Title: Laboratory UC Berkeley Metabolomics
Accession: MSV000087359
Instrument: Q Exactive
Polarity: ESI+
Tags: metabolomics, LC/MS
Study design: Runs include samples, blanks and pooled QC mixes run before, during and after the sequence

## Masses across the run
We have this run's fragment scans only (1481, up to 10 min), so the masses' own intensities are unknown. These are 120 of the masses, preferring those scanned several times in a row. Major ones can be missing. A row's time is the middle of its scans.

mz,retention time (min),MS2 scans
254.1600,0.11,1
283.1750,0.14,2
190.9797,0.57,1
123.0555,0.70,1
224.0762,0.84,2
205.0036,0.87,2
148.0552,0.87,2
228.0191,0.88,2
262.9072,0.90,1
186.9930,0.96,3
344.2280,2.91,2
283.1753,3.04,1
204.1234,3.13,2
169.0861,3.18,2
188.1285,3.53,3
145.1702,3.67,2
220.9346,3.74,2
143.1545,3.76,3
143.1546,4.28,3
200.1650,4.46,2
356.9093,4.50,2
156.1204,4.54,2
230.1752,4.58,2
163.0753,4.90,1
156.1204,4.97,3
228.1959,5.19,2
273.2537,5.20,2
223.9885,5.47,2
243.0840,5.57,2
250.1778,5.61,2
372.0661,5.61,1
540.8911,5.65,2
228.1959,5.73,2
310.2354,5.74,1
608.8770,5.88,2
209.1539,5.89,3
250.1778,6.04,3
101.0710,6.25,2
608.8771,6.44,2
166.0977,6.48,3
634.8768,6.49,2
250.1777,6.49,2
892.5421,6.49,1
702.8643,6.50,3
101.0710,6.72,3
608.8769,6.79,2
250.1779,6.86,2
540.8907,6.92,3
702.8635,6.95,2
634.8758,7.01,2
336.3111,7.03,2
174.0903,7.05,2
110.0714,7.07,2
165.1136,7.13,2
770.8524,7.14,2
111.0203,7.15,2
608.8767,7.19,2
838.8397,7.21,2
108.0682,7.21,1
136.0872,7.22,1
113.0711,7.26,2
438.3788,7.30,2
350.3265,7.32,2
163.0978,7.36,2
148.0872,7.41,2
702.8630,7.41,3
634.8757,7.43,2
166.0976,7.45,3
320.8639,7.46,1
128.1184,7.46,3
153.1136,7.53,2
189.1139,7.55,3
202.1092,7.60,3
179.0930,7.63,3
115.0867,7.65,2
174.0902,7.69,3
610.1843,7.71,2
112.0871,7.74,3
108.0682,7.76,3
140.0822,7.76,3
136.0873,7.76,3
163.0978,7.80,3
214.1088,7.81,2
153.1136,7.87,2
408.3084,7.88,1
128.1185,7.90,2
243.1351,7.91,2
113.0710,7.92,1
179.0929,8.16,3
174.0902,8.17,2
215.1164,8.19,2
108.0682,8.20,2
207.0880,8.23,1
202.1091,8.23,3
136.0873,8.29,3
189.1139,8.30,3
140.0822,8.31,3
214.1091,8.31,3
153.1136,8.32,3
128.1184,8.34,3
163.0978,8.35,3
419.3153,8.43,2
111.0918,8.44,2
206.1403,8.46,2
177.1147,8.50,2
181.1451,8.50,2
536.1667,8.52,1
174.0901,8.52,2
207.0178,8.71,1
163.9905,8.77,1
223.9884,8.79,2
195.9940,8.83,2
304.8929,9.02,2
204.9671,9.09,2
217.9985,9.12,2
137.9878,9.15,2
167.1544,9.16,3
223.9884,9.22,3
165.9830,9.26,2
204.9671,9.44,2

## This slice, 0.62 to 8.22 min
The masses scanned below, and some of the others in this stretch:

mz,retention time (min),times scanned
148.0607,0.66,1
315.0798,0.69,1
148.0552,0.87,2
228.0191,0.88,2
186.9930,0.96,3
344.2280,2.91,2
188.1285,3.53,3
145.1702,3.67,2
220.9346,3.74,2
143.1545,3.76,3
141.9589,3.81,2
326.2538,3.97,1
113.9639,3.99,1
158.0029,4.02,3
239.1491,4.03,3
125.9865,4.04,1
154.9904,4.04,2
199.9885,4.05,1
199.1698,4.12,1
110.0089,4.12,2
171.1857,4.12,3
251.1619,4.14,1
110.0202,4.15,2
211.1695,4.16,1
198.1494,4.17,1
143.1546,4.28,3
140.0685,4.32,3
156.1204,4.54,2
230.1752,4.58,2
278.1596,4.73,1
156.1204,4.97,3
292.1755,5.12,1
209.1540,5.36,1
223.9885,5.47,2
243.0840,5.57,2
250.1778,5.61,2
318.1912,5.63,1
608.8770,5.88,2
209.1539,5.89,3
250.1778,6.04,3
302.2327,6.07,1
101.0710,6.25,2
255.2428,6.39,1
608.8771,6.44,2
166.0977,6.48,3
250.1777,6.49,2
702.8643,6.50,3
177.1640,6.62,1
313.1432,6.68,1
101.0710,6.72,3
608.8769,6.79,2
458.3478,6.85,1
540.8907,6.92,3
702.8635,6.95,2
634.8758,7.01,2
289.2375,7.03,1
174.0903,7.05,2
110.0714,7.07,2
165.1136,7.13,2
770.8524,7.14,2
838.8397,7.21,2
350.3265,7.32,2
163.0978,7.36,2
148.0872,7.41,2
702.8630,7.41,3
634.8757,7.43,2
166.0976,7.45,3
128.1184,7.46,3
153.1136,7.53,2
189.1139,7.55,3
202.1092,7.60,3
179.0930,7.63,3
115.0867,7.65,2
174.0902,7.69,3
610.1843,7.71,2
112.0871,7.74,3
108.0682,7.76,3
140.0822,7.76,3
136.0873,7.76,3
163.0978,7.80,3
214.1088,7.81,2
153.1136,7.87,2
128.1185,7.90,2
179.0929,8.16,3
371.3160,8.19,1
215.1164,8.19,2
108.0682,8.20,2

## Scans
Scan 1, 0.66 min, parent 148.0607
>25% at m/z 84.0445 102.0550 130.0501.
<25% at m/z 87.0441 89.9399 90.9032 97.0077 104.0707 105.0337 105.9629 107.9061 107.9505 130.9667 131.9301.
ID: Ion C5H10NO4+, likely [M+H]+ of C5H9NO4; structure open. Confidence 0.98.
Fragment ions:
- 130.0501: C5H8NO3+ loss of H2O
- 104.0707: C4H10NO2+ loss of CO2
- 102.0550: C4H8NO2+ loss of CH2O2
- 87.0441: C4H7O2+ loss of CH3NO2
- 84.0445: C4H6NO+ loss of CH2O2 + H2O
Candidates for C5H9NO4 [M+H]+, with the chance of each:
- 26% glutamic acid, NC(CCC(=O)O)C(=O)O
- 74% none of these

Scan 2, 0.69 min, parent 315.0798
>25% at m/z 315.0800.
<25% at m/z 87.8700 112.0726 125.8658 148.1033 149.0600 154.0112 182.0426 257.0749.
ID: C10H16N2O8, seen as [M+Na]+; assigned to EDTA, O=C(O)CN(CCN(CC(=O)O)CC(=O)O)CC(=O)O. Confidence 0.97. Class: Carboxylic acids and derivatives.
Fragment ions:
- 315.0800: C10H16N2NaO8+ precursor
- 257.0749: C8H14N2NaO6+ loss of C2H2O2
- 182.0426: C6H9NNaO4+ loss of C4H7NO4
- 154.0112: C4H5NNaO4+ loss of C6H11NO4
- 149.0600: C9H9O2+
- 112.0726: C4H11NNaO+
Candidates for C10H16N2O8 [M+Na]+, with the chance of each:
- 97% EDTA, O=C(O)CN(CCN(CC(=O)O)CC(=O)O)CC(=O)O
- 3% none of these

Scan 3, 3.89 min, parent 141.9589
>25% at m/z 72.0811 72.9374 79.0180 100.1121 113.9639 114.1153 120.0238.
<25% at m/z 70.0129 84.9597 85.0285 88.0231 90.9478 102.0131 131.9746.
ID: Reads as iron adduct ion (FeC3H4NO2+). A better scan would help confirm this. Confidence 0.95.

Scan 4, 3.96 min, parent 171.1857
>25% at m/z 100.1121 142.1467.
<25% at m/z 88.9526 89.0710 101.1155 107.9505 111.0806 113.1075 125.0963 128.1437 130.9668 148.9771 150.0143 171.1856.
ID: Ion C10H23N2+, likely [M+H]+ of C10H22N2; structure open. Confidence 0.87.
Fragment ions:
- 171.1856: C10H23N2+ precursor
- 128.1437: C8H18N+ loss of C2H5N
- 113.1075: C6H13N2+ loss of C4H10
- 100.1121: C6H14N+ loss of C4H9N
Candidates for C10H22N2 [M+H]+, with the chance of each:
- 17% N,N,N',N'-tetraethylethene-1,2-diamine, CCN(C=CN(CC)CC)CC
- 83% none of these

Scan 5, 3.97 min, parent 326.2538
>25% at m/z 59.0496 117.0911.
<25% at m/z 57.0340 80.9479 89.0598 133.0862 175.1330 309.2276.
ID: [M+NH4]+ of C15H32O6; best candidate, uncertain: PPG (5), CC(O)COC(C)COC(C)COC(C)COC(C)CO. Confidence 0.69. Class: Organooxygen compounds.
Fragment ions:
- 309.2276: C15H33O6+ loss of NH3
- 175.1330: C9H19O3+
- 133.0862: C6H13O3+
- 117.0911: C6H13O2+
- 89.0598: C4H9O2+
- 59.0496: C3H7O+
- 57.0340: C3H5O+
Candidates for C15H32O6 [M+NH4]+, with the chance of each:
- 69% PPG (5), CC(O)COC(C)COC(C)COC(C)COC(C)CO
- 9% OCCCOCCCOCCCOCCCOCCCO
- 3% CC(O)COCC(C)OC(C)COCC(C)OC(C)CO
- 19% none of these

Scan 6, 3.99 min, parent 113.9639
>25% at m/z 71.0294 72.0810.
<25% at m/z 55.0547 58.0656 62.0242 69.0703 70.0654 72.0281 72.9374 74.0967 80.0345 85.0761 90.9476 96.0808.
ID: No formula scored well. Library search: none.

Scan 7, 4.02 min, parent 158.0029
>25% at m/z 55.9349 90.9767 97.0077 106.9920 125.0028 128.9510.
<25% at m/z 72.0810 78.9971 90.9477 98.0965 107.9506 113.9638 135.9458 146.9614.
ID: No formula scored well. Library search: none.

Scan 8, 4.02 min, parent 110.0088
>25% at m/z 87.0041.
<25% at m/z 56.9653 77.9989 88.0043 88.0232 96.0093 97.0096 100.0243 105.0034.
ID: Reads as magnesium adduct ion (MgC3H4NO2+). Confidence 0.94.

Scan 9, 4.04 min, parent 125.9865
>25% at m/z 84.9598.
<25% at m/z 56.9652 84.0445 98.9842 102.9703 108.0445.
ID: Reads as calcium adduct ion (CaC3H4NO2+). Confidence 0.65.

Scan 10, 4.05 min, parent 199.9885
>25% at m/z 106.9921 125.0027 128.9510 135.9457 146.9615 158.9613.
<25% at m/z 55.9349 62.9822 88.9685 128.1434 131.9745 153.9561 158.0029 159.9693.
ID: Likely inorganic or metal-containing ion. Confidence 0.80.

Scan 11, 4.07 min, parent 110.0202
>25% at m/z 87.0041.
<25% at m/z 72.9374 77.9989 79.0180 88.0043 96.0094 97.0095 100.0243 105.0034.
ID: Likely inorganic or metal-containing ion. Confidence 0.91.

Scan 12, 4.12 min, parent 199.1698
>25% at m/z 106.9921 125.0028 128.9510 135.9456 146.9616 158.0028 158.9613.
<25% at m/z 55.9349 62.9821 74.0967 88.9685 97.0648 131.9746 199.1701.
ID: Ion C12H23O2+, likely [M+H]+ of C12H22O2; structure open. Some main peaks are unassigned, so the spectrum may be mixed.

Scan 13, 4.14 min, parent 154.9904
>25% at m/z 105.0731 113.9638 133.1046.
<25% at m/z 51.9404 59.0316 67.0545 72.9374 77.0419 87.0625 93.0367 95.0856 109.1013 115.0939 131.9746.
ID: Reads as iron adduct ion (FeC4H7N2O+). Confidence 0.95.

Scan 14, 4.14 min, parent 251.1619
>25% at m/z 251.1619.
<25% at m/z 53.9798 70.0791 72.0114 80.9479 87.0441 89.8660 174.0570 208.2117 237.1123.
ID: Tentative composition C13H24NaO3+. A better scan would help confirm this.

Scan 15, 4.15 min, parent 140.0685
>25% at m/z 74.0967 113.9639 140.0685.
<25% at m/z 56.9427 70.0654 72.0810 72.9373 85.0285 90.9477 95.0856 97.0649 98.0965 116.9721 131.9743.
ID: Fragments with one fitting formula: 72.0810 C4H10N+, 70.0654 C4H8N+. Possible markers: 70.0654 (proline immonium). No formula scored well. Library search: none.

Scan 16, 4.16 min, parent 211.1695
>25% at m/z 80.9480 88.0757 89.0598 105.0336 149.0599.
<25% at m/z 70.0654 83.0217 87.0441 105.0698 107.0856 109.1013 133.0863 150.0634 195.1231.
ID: Fragments with one fitting formula: 109.1013 C8H13+, 107.0856 C8H11+, 89.0598 C4H9O2+, 87.0441 C4H7O2+. Possible markers: 89.0598 (polyethylene glycol unit). No formula scored well. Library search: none.

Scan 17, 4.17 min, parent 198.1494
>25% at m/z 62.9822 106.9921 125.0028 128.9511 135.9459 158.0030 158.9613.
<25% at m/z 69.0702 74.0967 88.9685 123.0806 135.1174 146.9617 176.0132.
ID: Tentative composition C11H20NO2+. Another ion of the same compound would help confirm this. Some main peaks are unassigned, so the spectrum may be mixed.

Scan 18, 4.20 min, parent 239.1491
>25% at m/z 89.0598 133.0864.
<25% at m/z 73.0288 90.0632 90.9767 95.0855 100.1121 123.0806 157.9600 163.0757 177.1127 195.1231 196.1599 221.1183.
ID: [M+H]+ of C10H22O6; best candidate, uncertain: pentaethylene glycol, OCCOCCOCCOCCOCCO. Confidence 0.66. Class: Organooxygen compounds.
Fragment ions:
- 195.1231: C8H19O5+ loss of C2H4O
- 177.1127: C8H17O4+ loss of C2H6O2
- 133.0864: C6H13O3+ loss of C4H10O3
- 123.0806: C8H11O+
- 95.0855: C7H11+
- 89.0598: C4H9O2+ loss of C6H14O4
- 73.0288: C3H5O2+
Candidates for C10H22O6 [M+H]+, with the chance of each:
- 66% pentaethylene glycol, OCCOCCOCCOCCOCCO
- 34% none of these

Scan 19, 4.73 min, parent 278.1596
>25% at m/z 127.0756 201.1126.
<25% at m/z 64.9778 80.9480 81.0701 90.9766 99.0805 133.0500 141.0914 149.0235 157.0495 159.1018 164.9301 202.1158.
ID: Ion C12H24NO6+, likely [M+NH4]+ of C12H20O6; structure open. Confidence 0.94.
Fragment ions:
- 201.1126: C10H17O4+ loss of C2H7NO2
- 159.1018: C8H15O3+ loss of C4H9NO3
- 149.0235: C8H5O3+
- 141.0914: C8H13O2+ loss of C4H11NO4
- 133.0500: C5H9O4+ loss of C7H15NO2
- 127.0756: C7H11O2+ loss of C5H13NO4
- 99.0805: C6H11O+ loss of C6H13NO5
- 81.0701: C6H9+ loss of C6H15NO6

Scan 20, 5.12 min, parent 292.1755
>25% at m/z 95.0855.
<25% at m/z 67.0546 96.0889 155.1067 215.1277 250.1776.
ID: Ion C13H26NO6+, likely [M+NH4]+ of C13H22O6; structure open. Confidence 0.99. Class: Carboxylic acids and derivatives.
Fragment ions:
- 215.1277: C11H19O4+ loss of C2H7NO2
- 155.1067: C9H15O2+ loss of C4H11NO4
- 95.0855: C7H11+ loss of C6H15NO6
- 67.0546: C5H7+

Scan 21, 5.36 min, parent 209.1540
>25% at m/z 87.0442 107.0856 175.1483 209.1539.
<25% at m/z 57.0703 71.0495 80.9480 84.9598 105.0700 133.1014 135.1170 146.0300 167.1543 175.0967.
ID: The ion is C13H21O2+. Confidence 0.99.
Fragment ions:
- 209.1539: C13H21O2+ precursor
- 135.1170: C10H15+ loss of C3H6O2
- 133.1014: C10H13+ loss of C3H8O2
- 107.0856: C8H11+ loss of C5H10O2
- 105.0700: C8H9+ loss of C5H12O2
- 87.0442: C4H7O2+ loss of C9H14
- 71.0495: C4H7O+ loss of C9H14O
- 57.0703: C4H9+ loss of C9H12O2

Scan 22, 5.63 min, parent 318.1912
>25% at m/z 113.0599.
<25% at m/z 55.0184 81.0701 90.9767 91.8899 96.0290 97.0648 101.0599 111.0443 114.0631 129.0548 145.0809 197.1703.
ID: Ion C15H28NO6+, likely [M+NH4]+ of C15H24O6; structure open. Confidence 0.93.
Fragment ions:
- 113.0599: C6H9O2+
- 101.0599: C5H9O2+
- 55.0184: C3H3O+
Candidates for C15H24O6 [M+NH4]+, with the chance of each:
- 40% 2-[2-(2-prop-2-enoyloxypropoxy)propoxy]propyl prop-2-enoate, C=CC(=O)OCC(C)OCC(C)OCC(C)OC(=O)C=C
- 13% C=CC(=O)OCC(C)OCC(C)OC(C)COC(=O)C=C
- 8% C=CC(=O)OC(C)COCC(C)OCC(C)OC(=O)C=C
- 3% C=CC(=O)OCC(C)OC(C)COCC(C)OC(=O)C=C
- 3% 3-[3-(3-prop-2-enoyloxypropoxy)propoxy]propyl prop-2-enoate, C=CC(=O)OCCCOCCCOCCCOC(=O)C=C
- 33% none of these

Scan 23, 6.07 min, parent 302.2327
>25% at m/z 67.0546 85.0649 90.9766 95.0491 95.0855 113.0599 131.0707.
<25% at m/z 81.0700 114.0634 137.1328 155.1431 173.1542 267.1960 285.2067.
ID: Ion C16H32NO4+, likely [M+NH4]+ of C16H28O4; structure open. Confidence 0.92.
Fragment ions:
- 285.2067: C16H29O4+ loss of NH3
- 267.1960: C16H27O3+ loss of H2O + NH3
- 173.1542: C10H21O2+ loss of C6H11NO2
- 155.1431: C10H19O+ loss of C6H13NO3
- 137.1328: C10H17+ loss of C6H15NO4
- 131.0707: C6H11O3+ loss of C10H21NO
- 113.0599: C6H9O2+ loss of C10H23NO2
- 95.0855: C7H11+
- 95.0491: C6H7O+
- 85.0649: C5H9O+
- 81.0700: C6H9+
- 67.0546: C5H7+

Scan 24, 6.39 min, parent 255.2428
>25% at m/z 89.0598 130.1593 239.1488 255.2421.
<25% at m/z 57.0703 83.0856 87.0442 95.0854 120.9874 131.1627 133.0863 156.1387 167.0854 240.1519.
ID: Ion C15H31N2O+, likely [M+H]+ of C15H30N2O; structure open. Confidence 0.79.
Fragment ions:
- 255.2421: C15H31N2O+ precursor
- 156.1387: C9H18NO+ loss of C6H13N
- 130.1593: C8H20N+ loss of C7H11NO
- 95.0854: C7H11+ loss of C8H20N2O
- 83.0856: C6H11+ loss of C9H20N2O
- 57.0703: C4H9+ loss of C11H22N2O
Candidates for C15H30N2O [M+H]+, with the chance of each:
- 25% 1,1-dibutyl-3-cyclohexylurea, CCCCN(CCCC)C(=O)NC1CCCCC1
- 3% 3-cyclohexyl-1,1-bis(2-methylpropyl)urea, CC(C)CN(CC(C)C)C(=O)NC1CCCCC1
- 72% none of these

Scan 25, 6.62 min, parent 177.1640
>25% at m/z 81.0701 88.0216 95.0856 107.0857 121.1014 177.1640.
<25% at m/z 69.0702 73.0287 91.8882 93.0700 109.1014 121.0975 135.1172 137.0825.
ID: The ion is C13H21+. Confidence 0.99.
Fragment ions:
- 177.1640: C13H21+ precursor
- 135.1172: C10H15+ loss of C3H6
- 121.1014: C9H13+ loss of C4H8
- 109.1014: C8H13+ loss of C5H8
- 107.0857: C8H11+ loss of C5H10
- 95.0856: C7H11+ loss of C6H10
- 93.0700: C7H9+ loss of C6H12
- 81.0701: C6H9+ loss of C7H12
- 69.0702: C5H9+ loss of C8H12

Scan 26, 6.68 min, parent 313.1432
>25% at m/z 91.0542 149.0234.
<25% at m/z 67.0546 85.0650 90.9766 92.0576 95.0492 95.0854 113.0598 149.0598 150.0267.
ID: Ion C19H21O4+, likely [M+H]+ of C19H20O4; structure open. Confidence 0.95.
Fragment ions:
- 149.0598: C9H9O2+ loss of C10H12O2
- 149.0234: C8H5O3+ loss of C11H16O
- 113.0598: C6H9O2+
- 95.0854: C7H11+
- 91.0542: C7H7+
- 67.0546: C5H7+
Candidates for C19H20O4 [M+H]+, with the chance of each:
- 44% Benzyl butyl phthalate, CCCCOC(=O)c1ccccc1C(=O)OCc1ccccc1
- 56% none of these

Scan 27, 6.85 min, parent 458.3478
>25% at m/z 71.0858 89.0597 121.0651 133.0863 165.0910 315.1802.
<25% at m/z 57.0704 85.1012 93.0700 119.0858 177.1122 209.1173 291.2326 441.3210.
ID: The ion is C25H48NO6+. Confidence 1.00. Class: Benzene and substituted derivatives.
Fragment ions:
- 441.3210: C25H45O6+ loss of NH3
- 315.1802: C16H27O6+ loss of C9H21N
- 209.1173: C12H17O3+
- 165.0910: C10H13O2+
- 121.0651: C8H9O+
- 119.0858: C9H11+
- 93.0700: C7H9+
- 85.1012: C6H13+
- 71.0858: C5H11+
- 57.0704: C4H9+

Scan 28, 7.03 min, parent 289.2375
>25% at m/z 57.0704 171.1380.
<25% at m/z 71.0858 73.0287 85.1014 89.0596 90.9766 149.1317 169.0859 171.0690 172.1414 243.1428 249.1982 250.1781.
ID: Ion C16H33O4+, likely [M+H]+ of C16H32O4; structure open. Confidence 0.95. Class: Fatty Acyls.
Fragment ions:
- 171.1380: C10H19O2+ loss of C6H14O2
- 149.1317: C11H17+
- 85.1014: C6H13+
- 73.0287: C3H5O2+
- 71.0858: C5H11+
- 57.0704: C4H9+
Candidates for C16H32O4 [M+H]+, with the chance of each:
- 51% 2-(2-butoxyethoxy)ethyl 2-ethylhexanoate, CCCCOCCOCCOC(=O)C(CC)CCCC
- 49% none of these

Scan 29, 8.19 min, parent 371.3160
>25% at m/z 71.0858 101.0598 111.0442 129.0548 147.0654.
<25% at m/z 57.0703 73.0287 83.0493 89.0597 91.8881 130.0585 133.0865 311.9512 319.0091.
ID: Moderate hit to Di(2-ethylhexyl) adipate, CCCCC(CC)COC(=O)CCCCC(=O)OCC(CC)CCCC; C22H42O4 as [M+H]+. The formula is firmer than the structure. (Lipids and lipid-like molecules > Fatty Acyls).
Fragment ions:
- 147.0654: C6H11O4+
- 129.0548: C6H9O3+
- 111.0442: C6H7O2+
- 101.0598: C5H9O2+
- 83.0493: C5H7O+
- 71.0858: C5H11+
- 57.0703: C4H9+

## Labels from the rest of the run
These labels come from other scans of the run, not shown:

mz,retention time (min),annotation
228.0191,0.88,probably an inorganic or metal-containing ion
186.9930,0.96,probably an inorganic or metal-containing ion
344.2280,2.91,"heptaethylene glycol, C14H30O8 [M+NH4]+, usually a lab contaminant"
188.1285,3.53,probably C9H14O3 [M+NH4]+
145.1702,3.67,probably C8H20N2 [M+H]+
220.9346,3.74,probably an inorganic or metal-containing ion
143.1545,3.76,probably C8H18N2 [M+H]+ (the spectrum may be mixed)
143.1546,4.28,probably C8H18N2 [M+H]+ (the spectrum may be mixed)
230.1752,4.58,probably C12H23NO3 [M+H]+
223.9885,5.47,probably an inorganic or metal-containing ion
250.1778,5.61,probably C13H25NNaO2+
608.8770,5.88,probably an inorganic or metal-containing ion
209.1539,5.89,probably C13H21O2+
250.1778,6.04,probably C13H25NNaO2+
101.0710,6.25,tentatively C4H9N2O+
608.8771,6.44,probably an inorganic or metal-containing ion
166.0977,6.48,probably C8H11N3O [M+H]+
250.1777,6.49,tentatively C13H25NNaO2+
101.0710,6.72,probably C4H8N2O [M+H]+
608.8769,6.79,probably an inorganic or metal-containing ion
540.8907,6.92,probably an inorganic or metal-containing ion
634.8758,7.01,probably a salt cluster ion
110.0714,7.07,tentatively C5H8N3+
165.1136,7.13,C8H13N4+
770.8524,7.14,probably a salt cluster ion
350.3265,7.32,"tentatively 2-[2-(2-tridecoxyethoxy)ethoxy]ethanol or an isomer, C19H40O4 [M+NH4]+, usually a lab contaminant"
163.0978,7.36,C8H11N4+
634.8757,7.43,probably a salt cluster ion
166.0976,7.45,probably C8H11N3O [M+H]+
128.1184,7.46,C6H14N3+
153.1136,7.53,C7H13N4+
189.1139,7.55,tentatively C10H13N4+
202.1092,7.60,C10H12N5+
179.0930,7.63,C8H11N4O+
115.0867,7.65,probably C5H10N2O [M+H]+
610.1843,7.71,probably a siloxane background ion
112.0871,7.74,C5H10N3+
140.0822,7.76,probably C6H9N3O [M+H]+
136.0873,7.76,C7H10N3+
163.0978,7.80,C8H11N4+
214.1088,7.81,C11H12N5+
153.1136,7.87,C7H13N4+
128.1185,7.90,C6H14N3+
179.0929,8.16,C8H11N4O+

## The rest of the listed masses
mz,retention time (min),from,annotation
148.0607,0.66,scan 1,probably C5H9NO4 [M+H]+
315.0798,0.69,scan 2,"EDTA, C10H16N2O8 [M+Na]+, usually a lab contaminant"
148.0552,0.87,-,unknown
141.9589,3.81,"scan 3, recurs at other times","probably an iron adduct ion (perhaps background, or a peak's tail)"
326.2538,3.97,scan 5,"tentatively PPG (5), C15H32O6 [M+NH4]+, usually a lab contaminant"
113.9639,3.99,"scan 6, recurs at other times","unknown (perhaps background, or a peak's tail)"
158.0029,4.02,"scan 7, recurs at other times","unknown (perhaps background, or a peak's tail)"
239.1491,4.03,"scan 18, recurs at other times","tentatively pentaethylene glycol, C10H22O6 [M+H]+, usually a lab contaminant (perhaps background, or a peak's tail)"
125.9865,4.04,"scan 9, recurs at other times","probably a calcium adduct ion (perhaps background, or a peak's tail)"
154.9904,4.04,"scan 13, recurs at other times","probably an iron adduct ion (perhaps background, or a peak's tail)"
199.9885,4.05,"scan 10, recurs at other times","probably an inorganic or metal-containing ion (perhaps background, or a peak's tail)"
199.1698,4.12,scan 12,probably C12H22O2 [M+H]+ (the spectrum may be mixed)
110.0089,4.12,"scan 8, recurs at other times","probably a magnesium adduct ion (perhaps background, or a peak's tail)"
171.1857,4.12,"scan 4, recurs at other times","probably C10H22N2 [M+H]+ (perhaps background, or a peak's tail)"
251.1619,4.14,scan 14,tentatively C13H24NaO3+
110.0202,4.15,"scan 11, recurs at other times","probably an inorganic or metal-containing ion (perhaps background, or a peak's tail)"
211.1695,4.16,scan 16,unknown
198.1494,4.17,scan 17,tentatively C11H20NO2+ (the spectrum may be mixed)
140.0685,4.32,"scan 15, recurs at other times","unknown (perhaps background, or a peak's tail)"
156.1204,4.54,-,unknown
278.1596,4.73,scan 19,probably C12H20O6 [M+NH4]+
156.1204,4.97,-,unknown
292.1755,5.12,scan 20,probably C13H22O6 [M+NH4]+
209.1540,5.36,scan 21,C13H21O2+
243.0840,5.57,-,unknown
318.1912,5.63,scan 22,probably C15H24O6 [M+NH4]+
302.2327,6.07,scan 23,probably C16H28O4 [M+NH4]+
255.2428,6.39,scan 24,probably C15H30N2O [M+H]+
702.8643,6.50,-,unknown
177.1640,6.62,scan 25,C13H21+
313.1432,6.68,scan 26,probably C19H20O4 [M+H]+
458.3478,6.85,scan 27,C25H48NO6+
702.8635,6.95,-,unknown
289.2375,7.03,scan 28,probably C16H32O4 [M+H]+
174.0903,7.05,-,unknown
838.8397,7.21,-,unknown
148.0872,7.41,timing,probably [M+H-H2O]+ of the molecule that gives 166.0976 (C8H11N3O)
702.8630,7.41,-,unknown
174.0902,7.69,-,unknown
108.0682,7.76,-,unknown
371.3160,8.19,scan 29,"tentatively Di(2-ethylhexyl) adipate or an isomer, C22H42O4 [M+H]+, usually a lab contaminant"
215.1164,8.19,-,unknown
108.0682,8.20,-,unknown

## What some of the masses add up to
- At 7.45 min, 2 masses probably come from one molecule, C8H11N3O: 166.0976 [M+H]+ and 148.0872 [M+H-H2O]+.